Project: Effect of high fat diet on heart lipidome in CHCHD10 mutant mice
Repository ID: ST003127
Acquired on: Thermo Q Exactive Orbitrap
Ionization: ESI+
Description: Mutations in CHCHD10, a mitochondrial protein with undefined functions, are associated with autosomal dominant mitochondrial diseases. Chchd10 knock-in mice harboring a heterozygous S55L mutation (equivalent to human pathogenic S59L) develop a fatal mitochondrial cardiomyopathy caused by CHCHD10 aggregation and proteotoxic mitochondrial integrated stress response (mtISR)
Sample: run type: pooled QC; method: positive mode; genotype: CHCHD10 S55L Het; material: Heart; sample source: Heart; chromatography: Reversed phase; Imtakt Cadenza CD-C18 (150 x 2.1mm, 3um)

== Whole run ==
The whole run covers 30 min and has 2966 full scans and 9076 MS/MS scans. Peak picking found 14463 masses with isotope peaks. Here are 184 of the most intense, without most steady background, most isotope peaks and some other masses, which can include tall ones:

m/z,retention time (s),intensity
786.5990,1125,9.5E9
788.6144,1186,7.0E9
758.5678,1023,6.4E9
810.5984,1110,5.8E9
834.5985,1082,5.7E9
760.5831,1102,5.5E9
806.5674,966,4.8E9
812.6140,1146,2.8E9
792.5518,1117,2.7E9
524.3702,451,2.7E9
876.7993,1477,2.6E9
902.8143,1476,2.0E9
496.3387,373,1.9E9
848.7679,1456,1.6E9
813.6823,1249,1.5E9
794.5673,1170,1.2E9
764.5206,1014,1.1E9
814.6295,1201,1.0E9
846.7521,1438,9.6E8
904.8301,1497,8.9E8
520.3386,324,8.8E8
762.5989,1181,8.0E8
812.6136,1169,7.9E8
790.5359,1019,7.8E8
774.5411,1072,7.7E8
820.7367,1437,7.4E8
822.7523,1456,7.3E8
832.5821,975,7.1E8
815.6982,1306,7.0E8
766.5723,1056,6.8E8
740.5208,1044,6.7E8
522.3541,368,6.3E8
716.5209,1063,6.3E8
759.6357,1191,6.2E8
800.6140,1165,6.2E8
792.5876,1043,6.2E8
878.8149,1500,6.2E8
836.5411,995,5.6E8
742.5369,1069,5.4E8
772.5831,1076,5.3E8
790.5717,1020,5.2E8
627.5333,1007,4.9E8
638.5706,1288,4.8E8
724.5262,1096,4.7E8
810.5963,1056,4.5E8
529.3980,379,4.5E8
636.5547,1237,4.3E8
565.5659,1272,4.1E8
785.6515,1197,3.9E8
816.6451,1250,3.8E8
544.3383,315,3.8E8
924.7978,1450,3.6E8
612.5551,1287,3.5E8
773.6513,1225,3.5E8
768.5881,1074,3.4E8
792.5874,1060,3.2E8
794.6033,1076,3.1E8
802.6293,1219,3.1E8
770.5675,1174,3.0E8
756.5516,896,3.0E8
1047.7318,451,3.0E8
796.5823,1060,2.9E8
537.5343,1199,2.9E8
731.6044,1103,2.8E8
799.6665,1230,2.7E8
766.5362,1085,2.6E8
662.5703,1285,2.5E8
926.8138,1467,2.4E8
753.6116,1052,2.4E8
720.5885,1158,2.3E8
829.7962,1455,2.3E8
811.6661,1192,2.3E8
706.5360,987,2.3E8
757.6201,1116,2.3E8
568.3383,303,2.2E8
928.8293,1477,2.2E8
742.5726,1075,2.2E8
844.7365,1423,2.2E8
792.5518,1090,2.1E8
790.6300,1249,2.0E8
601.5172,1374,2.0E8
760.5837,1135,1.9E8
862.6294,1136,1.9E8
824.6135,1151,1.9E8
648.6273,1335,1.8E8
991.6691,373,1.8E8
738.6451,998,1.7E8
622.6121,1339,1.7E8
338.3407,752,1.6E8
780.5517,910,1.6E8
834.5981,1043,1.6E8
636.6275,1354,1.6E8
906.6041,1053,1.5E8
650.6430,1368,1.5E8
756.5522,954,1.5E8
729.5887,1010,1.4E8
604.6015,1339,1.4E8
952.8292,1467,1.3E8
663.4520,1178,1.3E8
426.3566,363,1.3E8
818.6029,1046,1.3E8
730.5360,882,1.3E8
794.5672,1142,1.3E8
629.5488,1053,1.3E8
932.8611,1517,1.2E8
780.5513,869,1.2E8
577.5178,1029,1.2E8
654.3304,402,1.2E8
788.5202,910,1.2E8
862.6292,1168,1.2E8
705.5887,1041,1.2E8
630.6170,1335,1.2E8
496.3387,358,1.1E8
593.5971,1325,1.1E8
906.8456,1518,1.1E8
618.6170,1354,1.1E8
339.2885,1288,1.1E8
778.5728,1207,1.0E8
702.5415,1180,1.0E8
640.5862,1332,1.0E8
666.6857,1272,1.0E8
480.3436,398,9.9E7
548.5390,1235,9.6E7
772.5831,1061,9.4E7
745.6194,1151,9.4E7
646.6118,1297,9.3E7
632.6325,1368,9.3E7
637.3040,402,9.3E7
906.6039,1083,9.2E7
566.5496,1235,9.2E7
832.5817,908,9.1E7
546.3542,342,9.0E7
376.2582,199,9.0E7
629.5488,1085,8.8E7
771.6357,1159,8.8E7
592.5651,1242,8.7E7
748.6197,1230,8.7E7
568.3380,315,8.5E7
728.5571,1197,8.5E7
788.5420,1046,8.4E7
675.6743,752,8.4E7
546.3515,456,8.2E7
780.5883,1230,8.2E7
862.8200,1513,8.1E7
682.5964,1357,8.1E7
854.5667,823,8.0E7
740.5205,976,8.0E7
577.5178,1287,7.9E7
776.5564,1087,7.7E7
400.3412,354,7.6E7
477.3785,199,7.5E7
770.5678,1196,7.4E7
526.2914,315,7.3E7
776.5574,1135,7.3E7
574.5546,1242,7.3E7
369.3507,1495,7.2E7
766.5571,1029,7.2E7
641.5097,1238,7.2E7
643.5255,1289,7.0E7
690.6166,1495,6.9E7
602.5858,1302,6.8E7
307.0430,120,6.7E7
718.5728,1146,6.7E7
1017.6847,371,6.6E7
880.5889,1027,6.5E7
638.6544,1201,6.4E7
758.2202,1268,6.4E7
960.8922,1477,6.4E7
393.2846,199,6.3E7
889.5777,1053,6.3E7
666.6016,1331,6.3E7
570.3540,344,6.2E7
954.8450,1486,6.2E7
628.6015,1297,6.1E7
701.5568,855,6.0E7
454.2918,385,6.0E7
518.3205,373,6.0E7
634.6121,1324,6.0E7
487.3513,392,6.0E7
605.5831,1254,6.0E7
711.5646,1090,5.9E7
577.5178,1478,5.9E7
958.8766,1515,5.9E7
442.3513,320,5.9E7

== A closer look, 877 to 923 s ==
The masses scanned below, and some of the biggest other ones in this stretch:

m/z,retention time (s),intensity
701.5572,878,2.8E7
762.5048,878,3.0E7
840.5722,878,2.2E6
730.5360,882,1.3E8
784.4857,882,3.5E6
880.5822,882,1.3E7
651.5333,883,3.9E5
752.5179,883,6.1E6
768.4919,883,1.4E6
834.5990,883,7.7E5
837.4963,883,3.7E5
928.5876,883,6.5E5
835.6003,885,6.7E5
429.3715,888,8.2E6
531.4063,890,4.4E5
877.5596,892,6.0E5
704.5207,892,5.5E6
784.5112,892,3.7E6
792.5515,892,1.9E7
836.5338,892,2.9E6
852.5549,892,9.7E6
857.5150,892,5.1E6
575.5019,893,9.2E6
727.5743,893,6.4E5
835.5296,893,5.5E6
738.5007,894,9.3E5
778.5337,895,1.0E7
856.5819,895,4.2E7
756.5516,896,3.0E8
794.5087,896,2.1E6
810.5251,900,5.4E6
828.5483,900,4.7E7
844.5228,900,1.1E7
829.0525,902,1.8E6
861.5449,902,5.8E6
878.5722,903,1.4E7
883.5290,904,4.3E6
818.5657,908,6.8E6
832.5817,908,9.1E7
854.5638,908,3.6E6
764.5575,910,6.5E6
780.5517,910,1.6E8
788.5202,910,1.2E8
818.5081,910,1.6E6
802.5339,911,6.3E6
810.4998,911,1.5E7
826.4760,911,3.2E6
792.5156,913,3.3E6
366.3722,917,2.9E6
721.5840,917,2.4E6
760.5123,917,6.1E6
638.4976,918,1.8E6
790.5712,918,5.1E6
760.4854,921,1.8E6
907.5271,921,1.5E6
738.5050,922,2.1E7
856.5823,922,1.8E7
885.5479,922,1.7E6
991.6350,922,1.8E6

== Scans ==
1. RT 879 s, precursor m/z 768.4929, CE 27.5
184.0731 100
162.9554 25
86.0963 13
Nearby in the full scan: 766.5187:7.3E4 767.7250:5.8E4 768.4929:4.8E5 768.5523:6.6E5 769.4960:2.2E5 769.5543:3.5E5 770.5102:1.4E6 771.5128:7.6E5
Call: Likely formula C40H76NO8P ([M+K]+, ion C40H76KNO8P+). Another ion of the same compound would help confirm this. Estimated probability 0.73. The spectrum may be mixed.
Assigned peaks: 162.9554 C2H5KO4P+; 86.0963 C5H12N+

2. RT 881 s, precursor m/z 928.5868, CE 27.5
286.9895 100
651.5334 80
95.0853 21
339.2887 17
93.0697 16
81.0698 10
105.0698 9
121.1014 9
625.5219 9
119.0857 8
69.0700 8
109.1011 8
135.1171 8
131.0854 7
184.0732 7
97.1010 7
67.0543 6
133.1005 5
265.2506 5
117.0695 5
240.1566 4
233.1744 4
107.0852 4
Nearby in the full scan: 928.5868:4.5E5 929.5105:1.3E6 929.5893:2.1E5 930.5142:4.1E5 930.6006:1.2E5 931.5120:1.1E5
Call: A weak lead: PI 40:6, C49H83O13P, [M+NH4]+. This scan alone may not settle the call. Estimated probability 0.54.
Assigned peaks: 339.2887 C21H39O3+; 233.1744 C12H25O4+; 135.1171 C10H15+; 133.1005 C10H13+; 131.0854 C10H11+; 121.1014 C9H13+; 119.0857 C9H11+; 117.0695 C9H9+; 109.1011 C8H13+; 107.0852 C8H11+; 105.0698 C8H9+; 97.1010 C7H13+; 95.0853 C7H11+; 93.0697 C7H9+; 81.0698 C6H9+; 69.0700 C5H9+; 67.0543 C5H7+

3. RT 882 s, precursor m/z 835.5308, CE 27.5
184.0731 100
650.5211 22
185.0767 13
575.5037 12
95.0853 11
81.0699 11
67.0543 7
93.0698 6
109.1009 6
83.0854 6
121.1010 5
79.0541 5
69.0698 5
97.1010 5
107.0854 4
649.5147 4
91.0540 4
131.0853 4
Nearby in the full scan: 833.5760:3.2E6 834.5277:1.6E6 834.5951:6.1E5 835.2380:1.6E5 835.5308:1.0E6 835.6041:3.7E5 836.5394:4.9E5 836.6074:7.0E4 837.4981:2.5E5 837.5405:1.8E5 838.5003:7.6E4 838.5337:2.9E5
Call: Small ions: 121.1010 C9H13+, 109.1009 C8H13+, 95.0853 C7H11+, 93.0698 C7H9+, 83.0854 C6H11+, 81.0699 C6H9+, 79.0541 C6H7+, 67.0543 C5H7+. Formula: undetermined. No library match.

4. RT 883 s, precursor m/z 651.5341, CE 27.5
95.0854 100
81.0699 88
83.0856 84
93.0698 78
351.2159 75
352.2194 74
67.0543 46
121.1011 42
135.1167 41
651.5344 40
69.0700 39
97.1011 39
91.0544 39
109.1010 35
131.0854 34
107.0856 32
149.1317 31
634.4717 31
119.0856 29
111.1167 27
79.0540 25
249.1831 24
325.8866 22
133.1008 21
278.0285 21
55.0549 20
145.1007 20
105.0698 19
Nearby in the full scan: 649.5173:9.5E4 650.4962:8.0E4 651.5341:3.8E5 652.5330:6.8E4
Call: Appears at about the same time as scan 2, whose fragments include this mass, so it may be a piece formed before the scan. From this scan alone: Small ions: 149.1317 C11H17+, 145.1007 C11H13+, 135.1167 C10H15+, 133.1008 C10H13+, 131.0854 C10H11+, 121.1011 C9H13+, 119.0856 C9H11+, 111.1167 C8H15+, 109.1010 C8H13+, 107.0856 C8H11+, 105.0698 C8H9+, 97.1011 C7H13+, 95.0854 C7H11+, 93.0698 C7H9+, 91.0544 C7H7+, 83.0856 C6H11+, 81.0699 C6H9+, 79.0540 C6H7+, 69.0700 C5H9+, 67.0543 C5H7+. Commonly read as 91.0544 (benzyl or tropylium), though other structures fit. Formula: undetermined. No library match.

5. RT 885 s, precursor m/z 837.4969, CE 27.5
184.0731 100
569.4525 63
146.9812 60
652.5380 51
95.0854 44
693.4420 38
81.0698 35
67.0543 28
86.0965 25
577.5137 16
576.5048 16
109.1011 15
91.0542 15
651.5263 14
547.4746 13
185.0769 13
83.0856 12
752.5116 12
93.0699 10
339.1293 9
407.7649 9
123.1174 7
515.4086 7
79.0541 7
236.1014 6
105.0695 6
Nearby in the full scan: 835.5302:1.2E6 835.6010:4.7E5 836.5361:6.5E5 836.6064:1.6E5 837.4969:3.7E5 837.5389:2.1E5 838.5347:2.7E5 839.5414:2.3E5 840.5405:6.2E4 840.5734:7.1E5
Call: Small ions: 109.1011 C8H13+, 105.0695 C8H9+, 95.0854 C7H11+, 93.0699 C7H9+, 91.0542 C7H7+, 86.0965 C5H12N+, 83.0856 C6H11+, 81.0698 C6H9+, 79.0541 C6H7+, 67.0543 C5H7+. Formula: undetermined. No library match.

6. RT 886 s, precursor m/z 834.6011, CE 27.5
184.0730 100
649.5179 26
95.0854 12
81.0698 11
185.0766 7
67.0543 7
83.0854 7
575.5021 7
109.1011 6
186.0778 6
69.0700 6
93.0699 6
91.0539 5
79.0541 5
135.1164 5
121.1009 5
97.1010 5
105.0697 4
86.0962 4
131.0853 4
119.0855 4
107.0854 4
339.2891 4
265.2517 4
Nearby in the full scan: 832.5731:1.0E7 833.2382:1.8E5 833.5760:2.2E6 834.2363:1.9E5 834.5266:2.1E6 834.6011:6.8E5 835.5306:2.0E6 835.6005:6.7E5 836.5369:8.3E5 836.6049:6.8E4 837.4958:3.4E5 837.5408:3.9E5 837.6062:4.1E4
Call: A weak lead: PC 40:6, C48H84NO8P, [M+H]+. Estimated probability 0.58. The spectrum may be mixed.
Assigned peaks: 575.5021 C37H67O4+; 339.2891 C21H39O3+; 265.2517 C18H33O+; 135.1164 C10H15+; 131.0853 C10H11+; 121.1009 C9H13+; 119.0855 C9H11+; 109.1011 C8H13+; 107.0854 C8H11+; 105.0697 C8H9+; 97.1010 C7H13+; 95.0854 C7H11+; 93.0699 C7H9+; 91.0539 C7H7+; 86.0962 C5H12N+; 83.0854 C6H11+; 81.0698 C6H9+; 79.0541 C6H7+; 69.0700 C5H9+; 67.0543 C5H7+

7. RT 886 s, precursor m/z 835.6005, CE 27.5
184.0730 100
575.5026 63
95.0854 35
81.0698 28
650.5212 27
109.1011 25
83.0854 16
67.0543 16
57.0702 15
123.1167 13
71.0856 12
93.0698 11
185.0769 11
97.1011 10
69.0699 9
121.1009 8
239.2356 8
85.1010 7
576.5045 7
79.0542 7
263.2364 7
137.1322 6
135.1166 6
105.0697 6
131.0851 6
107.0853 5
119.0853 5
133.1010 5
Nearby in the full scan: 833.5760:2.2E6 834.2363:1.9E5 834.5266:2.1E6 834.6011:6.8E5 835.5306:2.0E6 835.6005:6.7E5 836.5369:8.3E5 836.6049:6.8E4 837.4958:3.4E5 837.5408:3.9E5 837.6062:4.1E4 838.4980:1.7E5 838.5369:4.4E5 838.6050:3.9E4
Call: Ion formula probably C48H85NO8P+. The selected precursor is its M+1 isotope peak. Estimated probability 0.83. The spectrum may be mixed.

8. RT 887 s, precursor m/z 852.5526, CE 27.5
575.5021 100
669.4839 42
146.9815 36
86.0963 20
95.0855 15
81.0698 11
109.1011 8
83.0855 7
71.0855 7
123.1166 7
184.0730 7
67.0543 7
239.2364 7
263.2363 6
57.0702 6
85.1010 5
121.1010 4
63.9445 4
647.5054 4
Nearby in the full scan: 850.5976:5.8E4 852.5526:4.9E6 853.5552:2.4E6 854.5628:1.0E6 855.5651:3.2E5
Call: Small ions: 123.1166 C9H15+, 109.1011 C8H13+, 95.0855 C7H11+, 86.0963 C5H12N+, 83.0855 C6H11+, 81.0698 C6H9+, 71.0855 C5H11+, 67.0543 C5H7+, 57.0702 C4H9+. Formula: undetermined. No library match.

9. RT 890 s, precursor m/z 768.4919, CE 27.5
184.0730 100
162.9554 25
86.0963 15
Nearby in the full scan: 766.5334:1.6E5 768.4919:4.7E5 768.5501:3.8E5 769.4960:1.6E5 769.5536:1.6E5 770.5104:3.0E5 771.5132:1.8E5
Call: Likely formula C40H76NO8P ([M+K]+, ion C40H76KNO8P+). Another ion of the same compound would help confirm this. Estimated probability 0.75.
Assigned peaks: 162.9554 C2H5KO4P+; 86.0963 C5H12N+

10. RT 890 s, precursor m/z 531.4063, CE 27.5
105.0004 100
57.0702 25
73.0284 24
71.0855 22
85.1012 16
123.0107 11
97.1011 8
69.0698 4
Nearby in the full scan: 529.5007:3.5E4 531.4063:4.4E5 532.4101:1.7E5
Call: [M+H]+ of C30H58O5S; probably CCCCCCCCCCCCOC(=O)CCSCCC(=O)OCCCCCCC(O)CCCCC or a near isomer. Estimated probability 0.86. Likely class: Carboxylic acids and derivatives.
Assigned peaks: 123.0107 C3H7O3S+; 105.0004 C3H5O2S+; 97.1011 C7H13+; 85.1012 C6H13+; 73.0284 C3H5O2+; 71.0855 C5H11+; 69.0698 C5H9+; 57.0702 C4H9+

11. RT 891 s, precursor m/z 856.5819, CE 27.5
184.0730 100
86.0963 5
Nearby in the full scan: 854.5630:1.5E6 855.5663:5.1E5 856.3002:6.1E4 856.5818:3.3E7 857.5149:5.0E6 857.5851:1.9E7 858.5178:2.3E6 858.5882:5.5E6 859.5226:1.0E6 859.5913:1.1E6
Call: Lipid PC 42:9 (C50H82NO8P, [M+H]+); chains and positions are not fixed. Estimated probability 0.97.
Assigned peaks: 86.0963 C5H12N+

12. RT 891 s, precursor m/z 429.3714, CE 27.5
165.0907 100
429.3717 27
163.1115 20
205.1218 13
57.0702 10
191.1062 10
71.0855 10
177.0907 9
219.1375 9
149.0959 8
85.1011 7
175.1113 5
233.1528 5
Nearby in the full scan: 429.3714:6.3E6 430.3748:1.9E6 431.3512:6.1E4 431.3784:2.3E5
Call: Ion formula C29H49O2+; adduct and structure open. Estimated probability 0.99. Likely class: Prenol lipids.
Assigned peaks: 429.3717 C29H49O2+ (precursor); 233.1528 C15H21O2+ (loss of C14H28); 219.1375 C14H19O2+; 205.1218 C13H17O2+; 191.1062 C12H15O2+; 177.0907 C11H13O2+; 175.1113 C12H15O+; 165.0907 C10H13O2+; 163.1115 C11H15O+; 149.0959 C10H13O+; 85.1011 C6H13+; 71.0855 C5H11+; 57.0702 C4H9+

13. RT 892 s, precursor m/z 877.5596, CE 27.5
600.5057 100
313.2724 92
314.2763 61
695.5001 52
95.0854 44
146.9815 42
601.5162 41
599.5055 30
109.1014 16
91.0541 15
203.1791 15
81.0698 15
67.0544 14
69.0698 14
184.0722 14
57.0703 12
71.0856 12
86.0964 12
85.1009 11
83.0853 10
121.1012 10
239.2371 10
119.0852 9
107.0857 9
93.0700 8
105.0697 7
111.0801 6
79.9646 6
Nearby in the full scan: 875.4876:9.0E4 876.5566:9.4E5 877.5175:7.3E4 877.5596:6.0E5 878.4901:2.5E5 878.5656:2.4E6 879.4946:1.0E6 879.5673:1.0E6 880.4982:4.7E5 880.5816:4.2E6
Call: Small ions: 121.1012 C9H13+, 119.0852 C9H11+, 111.0801 C7H11O+, 109.1014 C8H13+, 107.0857 C8H11+, 105.0697 C8H9+, 95.0854 C7H11+, 93.0700 C7H9+, 91.0541 C7H7+, 86.0964 C5H12N+, 85.1009 C6H13+, 83.0853 C6H11+, 81.0698 C6H9+, 71.0856 C5H11+, 69.0698 C5H9+, 67.0544 C5H7+, 57.0703 C4H9+. Commonly read as 91.0541 (benzyl or tropylium), though other structures fit. Formula: undetermined. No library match.

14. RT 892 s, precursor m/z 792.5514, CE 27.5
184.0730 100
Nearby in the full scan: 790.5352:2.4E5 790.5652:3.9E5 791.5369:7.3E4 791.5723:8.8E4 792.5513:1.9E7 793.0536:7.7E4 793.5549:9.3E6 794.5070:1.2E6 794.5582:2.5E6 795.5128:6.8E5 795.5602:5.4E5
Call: Ion formula probably C45H79NO8P+.

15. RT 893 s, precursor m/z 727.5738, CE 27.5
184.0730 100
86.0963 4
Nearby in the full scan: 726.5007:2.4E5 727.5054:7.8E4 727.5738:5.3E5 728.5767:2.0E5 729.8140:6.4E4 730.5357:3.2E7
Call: Likely formula C41H79N2O6P ([M+H]+, ion C41H80N2O6P+). Estimated probability 0.80.
Assigned peaks: 86.0963 C5H12N+

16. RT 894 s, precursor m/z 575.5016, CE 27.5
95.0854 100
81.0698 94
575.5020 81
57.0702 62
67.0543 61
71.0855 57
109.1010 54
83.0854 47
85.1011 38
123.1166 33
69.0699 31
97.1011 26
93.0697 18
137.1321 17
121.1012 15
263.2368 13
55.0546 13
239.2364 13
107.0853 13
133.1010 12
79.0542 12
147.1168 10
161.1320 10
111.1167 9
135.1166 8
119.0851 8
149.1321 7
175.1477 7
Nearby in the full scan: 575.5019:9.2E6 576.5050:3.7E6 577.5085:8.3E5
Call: Ion formula C37H67O4+; adduct and structure open. Estimated probability 1.00.
Assigned peaks: 575.5020 C37H67O4+ (precursor); 263.2368 C18H31O+; 239.2364 C16H31O+; 175.1477 C13H19+; 161.1320 C12H17+; 149.1321 C11H17+; 147.1168 C11H15+; 137.1321 C10H17+; 135.1166 C10H15+; 133.1010 C10H13+; 123.1166 C9H15+; 121.1012 C9H13+; 119.0851 C9H11+; 111.1167 C8H15+; 109.1010 C8H13+; 107.0853 C8H11+; 97.1011 C7H13+; 95.0854 C7H11+; 93.0697 C7H9+; 85.1011 C6H13+; 83.0854 C6H11+; 81.0698 C6H9+; 79.0542 C6H7+; 71.0855 C5H11+; 69.0699 C5H9+; 67.0543 C5H7+; 57.0702 C4H9+; 55.0546 C4H7+

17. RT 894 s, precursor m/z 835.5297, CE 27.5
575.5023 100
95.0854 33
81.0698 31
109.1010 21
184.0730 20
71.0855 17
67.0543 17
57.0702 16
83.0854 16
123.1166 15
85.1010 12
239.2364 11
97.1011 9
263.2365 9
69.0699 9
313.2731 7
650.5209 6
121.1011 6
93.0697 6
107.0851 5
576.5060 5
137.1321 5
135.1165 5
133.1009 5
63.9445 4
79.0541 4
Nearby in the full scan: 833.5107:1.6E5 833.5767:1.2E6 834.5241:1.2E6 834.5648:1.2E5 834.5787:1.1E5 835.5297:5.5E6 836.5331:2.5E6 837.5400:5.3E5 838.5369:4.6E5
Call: Likely formula C43H79O13P ([M+H]+, ion C43H80O13P+). Estimated probability 0.94.
Assigned peaks: 575.5023 C37H67O4+; 313.2731 C19H37O3+; 263.2365 C18H31O+; 239.2364 C16H31O+; 137.1321 C10H17+; 135.1165 C10H15+; 133.1009 C10H13+; 123.1166 C9H15+; 121.1011 C9H13+; 109.1010 C8H13+; 107.0851 C8H11+; 97.1011 C7H13+; 95.0854 C7H11+; 93.0697 C7H9+; 85.1010 C6H13+; 83.0854 C6H11+; 81.0698 C6H9+; 79.0541 C6H7+; 71.0855 C5H11+; 69.0699 C5H9+; 67.0543 C5H7+; 57.0702 C4H9+

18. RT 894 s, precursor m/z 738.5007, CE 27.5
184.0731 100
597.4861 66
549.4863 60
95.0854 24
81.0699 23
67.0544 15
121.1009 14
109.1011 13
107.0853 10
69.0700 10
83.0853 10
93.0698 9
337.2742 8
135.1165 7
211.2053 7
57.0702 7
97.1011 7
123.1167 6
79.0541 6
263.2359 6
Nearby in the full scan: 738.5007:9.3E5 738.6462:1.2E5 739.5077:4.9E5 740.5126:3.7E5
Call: Small ions: 135.1165 C10H15+, 123.1167 C9H15+, 121.1009 C9H13+, 109.1011 C8H13+, 107.0853 C8H11+, 97.1011 C7H13+, 95.0854 C7H11+, 93.0698 C7H9+, 83.0853 C6H11+, 81.0699 C6H9+, 79.0541 C6H7+, 69.0700 C5H9+, 67.0544 C5H7+, 57.0702 C4H9+. Formula: undetermined. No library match.

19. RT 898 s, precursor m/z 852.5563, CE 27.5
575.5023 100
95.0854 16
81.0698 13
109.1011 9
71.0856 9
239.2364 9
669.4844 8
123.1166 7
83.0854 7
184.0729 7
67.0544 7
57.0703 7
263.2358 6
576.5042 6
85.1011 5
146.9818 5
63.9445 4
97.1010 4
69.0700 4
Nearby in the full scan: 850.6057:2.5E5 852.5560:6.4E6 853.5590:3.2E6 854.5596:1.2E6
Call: Elutes with scan 17, and together they fit one molecule, C43H79O13P, as [M+H]+ there and [M+NH4]+ here. A weak lead: PI 34:2, C43H79O13P, [M+NH4]+. Estimated probability 0.56.
Assigned peaks: 669.4844 C38H70O7P+ (loss of C5H13NO6); 575.5023 C37H67O4+; 263.2358 C18H31O+; 239.2364 C16H31O+; 123.1166 C9H15+; 109.1011 C8H13+; 97.1010 C7H13+; 95.0854 C7H11+; 85.1011 C6H13+; 83.0854 C6H11+; 81.0698 C6H9+; 71.0856 C5H11+; 69.0700 C5H9+; 67.0544 C5H7+; 57.0703 C4H9+

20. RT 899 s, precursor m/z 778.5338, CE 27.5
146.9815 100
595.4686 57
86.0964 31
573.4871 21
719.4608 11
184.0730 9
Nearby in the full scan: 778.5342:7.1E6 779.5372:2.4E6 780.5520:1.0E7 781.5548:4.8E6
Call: Likely formula C42H78NO8P ([M+Na]+, ion C42H78NNaO8P+). Estimated probability 0.94. Likely class: Glycerophospholipids.
Assigned peaks: 719.4608 C39H69NaO8P+ (loss of C3H9N); 573.4871 C37H65O4+; 146.9815 C2H5NaO4P+; 86.0964 C5H12N+

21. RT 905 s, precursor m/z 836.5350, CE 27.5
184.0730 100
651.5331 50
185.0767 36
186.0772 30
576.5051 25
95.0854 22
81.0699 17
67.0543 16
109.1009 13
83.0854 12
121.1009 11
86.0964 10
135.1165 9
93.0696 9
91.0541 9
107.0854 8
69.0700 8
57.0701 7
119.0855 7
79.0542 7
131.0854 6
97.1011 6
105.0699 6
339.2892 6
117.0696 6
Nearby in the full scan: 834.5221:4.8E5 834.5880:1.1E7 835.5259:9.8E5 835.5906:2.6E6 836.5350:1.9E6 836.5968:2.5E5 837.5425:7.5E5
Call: Small ions: 135.1165 C10H15+, 131.0854 C10H11+, 121.1009 C9H13+, 119.0855 C9H11+, 117.0696 C9H9+, 109.1009 C8H13+, 107.0854 C8H11+, 105.0699 C8H9+, 97.1011 C7H13+, 95.0854 C7H11+, 93.0696 C7H9+, 91.0541 C7H7+, 86.0964 C5H12N+, 83.0854 C6H11+, 81.0699 C6H9+, 79.0542 C6H7+, 69.0700 C5H9+, 67.0543 C5H7+, 57.0701 C4H9+. Formula: undetermined. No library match.

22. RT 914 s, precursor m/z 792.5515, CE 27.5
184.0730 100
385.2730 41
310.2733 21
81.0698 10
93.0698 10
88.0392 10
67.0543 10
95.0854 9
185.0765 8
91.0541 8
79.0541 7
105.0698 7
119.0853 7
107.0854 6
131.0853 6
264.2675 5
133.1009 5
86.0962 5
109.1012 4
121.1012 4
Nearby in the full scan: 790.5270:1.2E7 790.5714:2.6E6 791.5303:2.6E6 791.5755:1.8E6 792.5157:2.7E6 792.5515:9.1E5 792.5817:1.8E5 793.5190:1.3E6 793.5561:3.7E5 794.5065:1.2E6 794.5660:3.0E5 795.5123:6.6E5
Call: Ion formula probably C45H79NO8P+. Estimated probability 0.87. Likely class: Glycerophospholipids. The spectrum may be mixed.
Assigned peaks: 385.2730 C25H37O3+; 310.2733 C19H36NO2+; 264.2675 C18H34N+; 133.1009 C10H13+; 131.0853 C10H11+; 121.1012 C9H13+; 119.0853 C9H11+; 109.1012 C8H13+; 107.0854 C8H11+; 105.0698 C8H9+; 95.0854 C7H11+; 93.0698 C7H9+; 91.0541 C7H7+; 88.0392 C3H6NO2+; 86.0962 C5H12N+; 81.0698 C6H9+; 79.0541 C6H7+; 67.0543 C5H7+

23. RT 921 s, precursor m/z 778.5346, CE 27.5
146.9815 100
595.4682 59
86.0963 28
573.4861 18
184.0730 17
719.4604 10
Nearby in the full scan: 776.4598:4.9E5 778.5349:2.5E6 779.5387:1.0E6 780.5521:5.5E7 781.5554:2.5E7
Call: Likely formula C42H78NO8P ([M+Na]+, ion C42H78NNaO8P+). Estimated probability 0.94. Likely class: Glycerophospholipids.
Assigned peaks: 719.4604 C39H69NaO8P+ (loss of C3H9N); 146.9815 C2H5NaO4P+; 86.0963 C5H12N+

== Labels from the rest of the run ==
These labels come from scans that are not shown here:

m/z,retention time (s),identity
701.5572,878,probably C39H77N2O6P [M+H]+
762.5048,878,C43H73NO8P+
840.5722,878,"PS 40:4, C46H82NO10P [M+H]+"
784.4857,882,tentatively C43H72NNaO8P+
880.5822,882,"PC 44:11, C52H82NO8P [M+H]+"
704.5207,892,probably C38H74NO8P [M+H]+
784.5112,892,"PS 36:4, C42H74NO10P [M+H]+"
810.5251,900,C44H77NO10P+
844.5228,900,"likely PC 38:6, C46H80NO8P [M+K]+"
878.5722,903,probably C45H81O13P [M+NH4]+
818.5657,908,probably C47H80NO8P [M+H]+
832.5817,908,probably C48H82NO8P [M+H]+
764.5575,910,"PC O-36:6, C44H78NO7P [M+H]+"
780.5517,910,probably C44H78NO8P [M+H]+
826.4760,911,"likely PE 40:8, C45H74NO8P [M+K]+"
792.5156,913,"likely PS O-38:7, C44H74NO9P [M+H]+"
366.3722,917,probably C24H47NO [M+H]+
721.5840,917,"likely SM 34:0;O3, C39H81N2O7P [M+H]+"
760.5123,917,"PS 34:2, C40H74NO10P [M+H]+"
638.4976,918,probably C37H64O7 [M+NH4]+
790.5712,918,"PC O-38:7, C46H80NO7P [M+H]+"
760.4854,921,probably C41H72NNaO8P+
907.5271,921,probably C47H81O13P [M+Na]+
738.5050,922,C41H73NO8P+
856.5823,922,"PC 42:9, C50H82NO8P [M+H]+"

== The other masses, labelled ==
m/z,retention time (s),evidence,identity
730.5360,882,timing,probably [M+H]+ of the molecule that gives 768.4919 (C40H76NO8P)
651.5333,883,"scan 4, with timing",probably an in-source fragment of the molecule that gives 928.5876 (tentatively PI 40:6)
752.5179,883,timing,probably [M+Na]+ of the molecule that gives 768.4919 (C40H76NO8P)
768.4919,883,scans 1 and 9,probably C40H76NO8P [M+K]+ (the spectrum may be mixed)
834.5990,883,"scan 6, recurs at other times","tentatively PC 40:6, C48H84NO8P [M+H]+ (the spectrum may be mixed) (perhaps background, or a peak's tail)"
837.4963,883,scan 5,no label
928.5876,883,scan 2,"tentatively PI 40:6, C49H83O13P [M+NH4]+"
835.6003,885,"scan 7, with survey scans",probably an isotope peak of 834.5990
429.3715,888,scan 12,C29H49O2+
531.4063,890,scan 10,"likely CCCCCCCCCCCCOC(=O)CCSCCC(=O)OCCCCCCC(O)CCCCC or an isomer, C30H58O5S [M+H]+, usually a lab contaminant"
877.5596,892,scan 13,no label
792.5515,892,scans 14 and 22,tentatively C45H79NO8P+
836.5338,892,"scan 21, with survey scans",probably an isotope peak of 835.5296
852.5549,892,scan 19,"tentatively PI 34:2, C43H79O13P [M+NH4]+"
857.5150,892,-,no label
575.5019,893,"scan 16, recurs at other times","C37H67O4+ (perhaps background, or a peak's tail)"
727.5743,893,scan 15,probably C41H79N2O6P [M+H]+
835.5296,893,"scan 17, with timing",probably [M+H]+ of the molecule that gives 852.5549 (tentatively PI 34:2)
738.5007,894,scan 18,no label
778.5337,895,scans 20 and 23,probably C42H78NO8P [M+Na]+
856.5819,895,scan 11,"PC 42:9, C50H82NO8P [M+H]+"
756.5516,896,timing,probably [M+H]+ of the molecule that gives 778.5337 (C42H78NO8P)
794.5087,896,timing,probably [M+K]+ of the molecule that gives 778.5337 (C42H78NO8P)
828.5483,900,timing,probably [M+Na]+ of the molecule that gives 844.5228 (likely PC 38:6)
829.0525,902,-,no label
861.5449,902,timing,probably [M+H]+ of the molecule that gives 878.5722 (C45H81O13P)
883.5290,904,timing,probably [M+Na]+ of the molecule that gives 878.5722 (C45H81O13P)
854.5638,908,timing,probably [M+Na]+ of the molecule that gives 832.5817 (C48H82NO8P)
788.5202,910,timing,probably [M+H]+ of the molecule that gives 826.4760 (likely PE 40:8)
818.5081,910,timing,probably [M+K]+ of the molecule that gives 780.5517 (C44H78NO8P)
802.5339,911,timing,probably [M+Na]+ of the molecule that gives 780.5517 (C44H78NO8P)
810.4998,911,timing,probably [M+Na]+ of the molecule that gives 826.4760 (likely PE 40:8)
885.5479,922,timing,probably [M+H]+ of the molecule that gives 907.5271 (C47H81O13P)
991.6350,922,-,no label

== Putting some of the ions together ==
- At 883 s, 2 masses probably come from one molecule, tentatively PI 40:6 (C49H83O13P): 928.5876 [M+NH4]+ and 651.5333 fragment.
- At 883 s, 3 masses probably come from one molecule, C40H76NO8P: 768.4919 [M+K]+, 730.5360 [M+H]+ and 752.5179 [M+Na]+.
- At 892 s, 2 masses probably come from one molecule, tentatively PI 34:2 (C43H79O13P): 852.5549 [M+NH4]+ and 835.5296 [M+H]+.
- At 895 s, 3 masses probably come from one molecule, C42H78NO8P: 778.5337 [M+Na]+, 756.5516 [M+H]+ and 794.5087 [M+K]+.
- At 900 s, 2 masses probably come from one molecule, likely PC 38:6 (C46H80NO8P): 844.5228 [M+K]+ and 828.5483 [M+Na]+.
- At 903 s, 3 masses probably come from one molecule, C45H81O13P: 878.5722 [M+NH4]+, 861.5449 [M+H]+ and 883.5290 [M+Na]+.
- At 908 s, 2 masses probably come from one molecule, C48H82NO8P: 832.5817 [M+H]+ and 854.5638 [M+Na]+.
- At 910 s, 3 masses probably come from one molecule, C44H78NO8P: 780.5517 [M+H]+, 802.5339 [M+Na]+ and 818.5081 [M+K]+.
- At 911 s, 3 masses probably come from one molecule, likely PE 40:8 (C45H74NO8P): 826.4760 [M+K]+, 788.5202 [M+H]+ and 810.4998 [M+Na]+.
- At 921 s, 2 masses probably come from one molecule, C47H81O13P: 907.5271 [M+Na]+ and 885.5479 [M+H]+.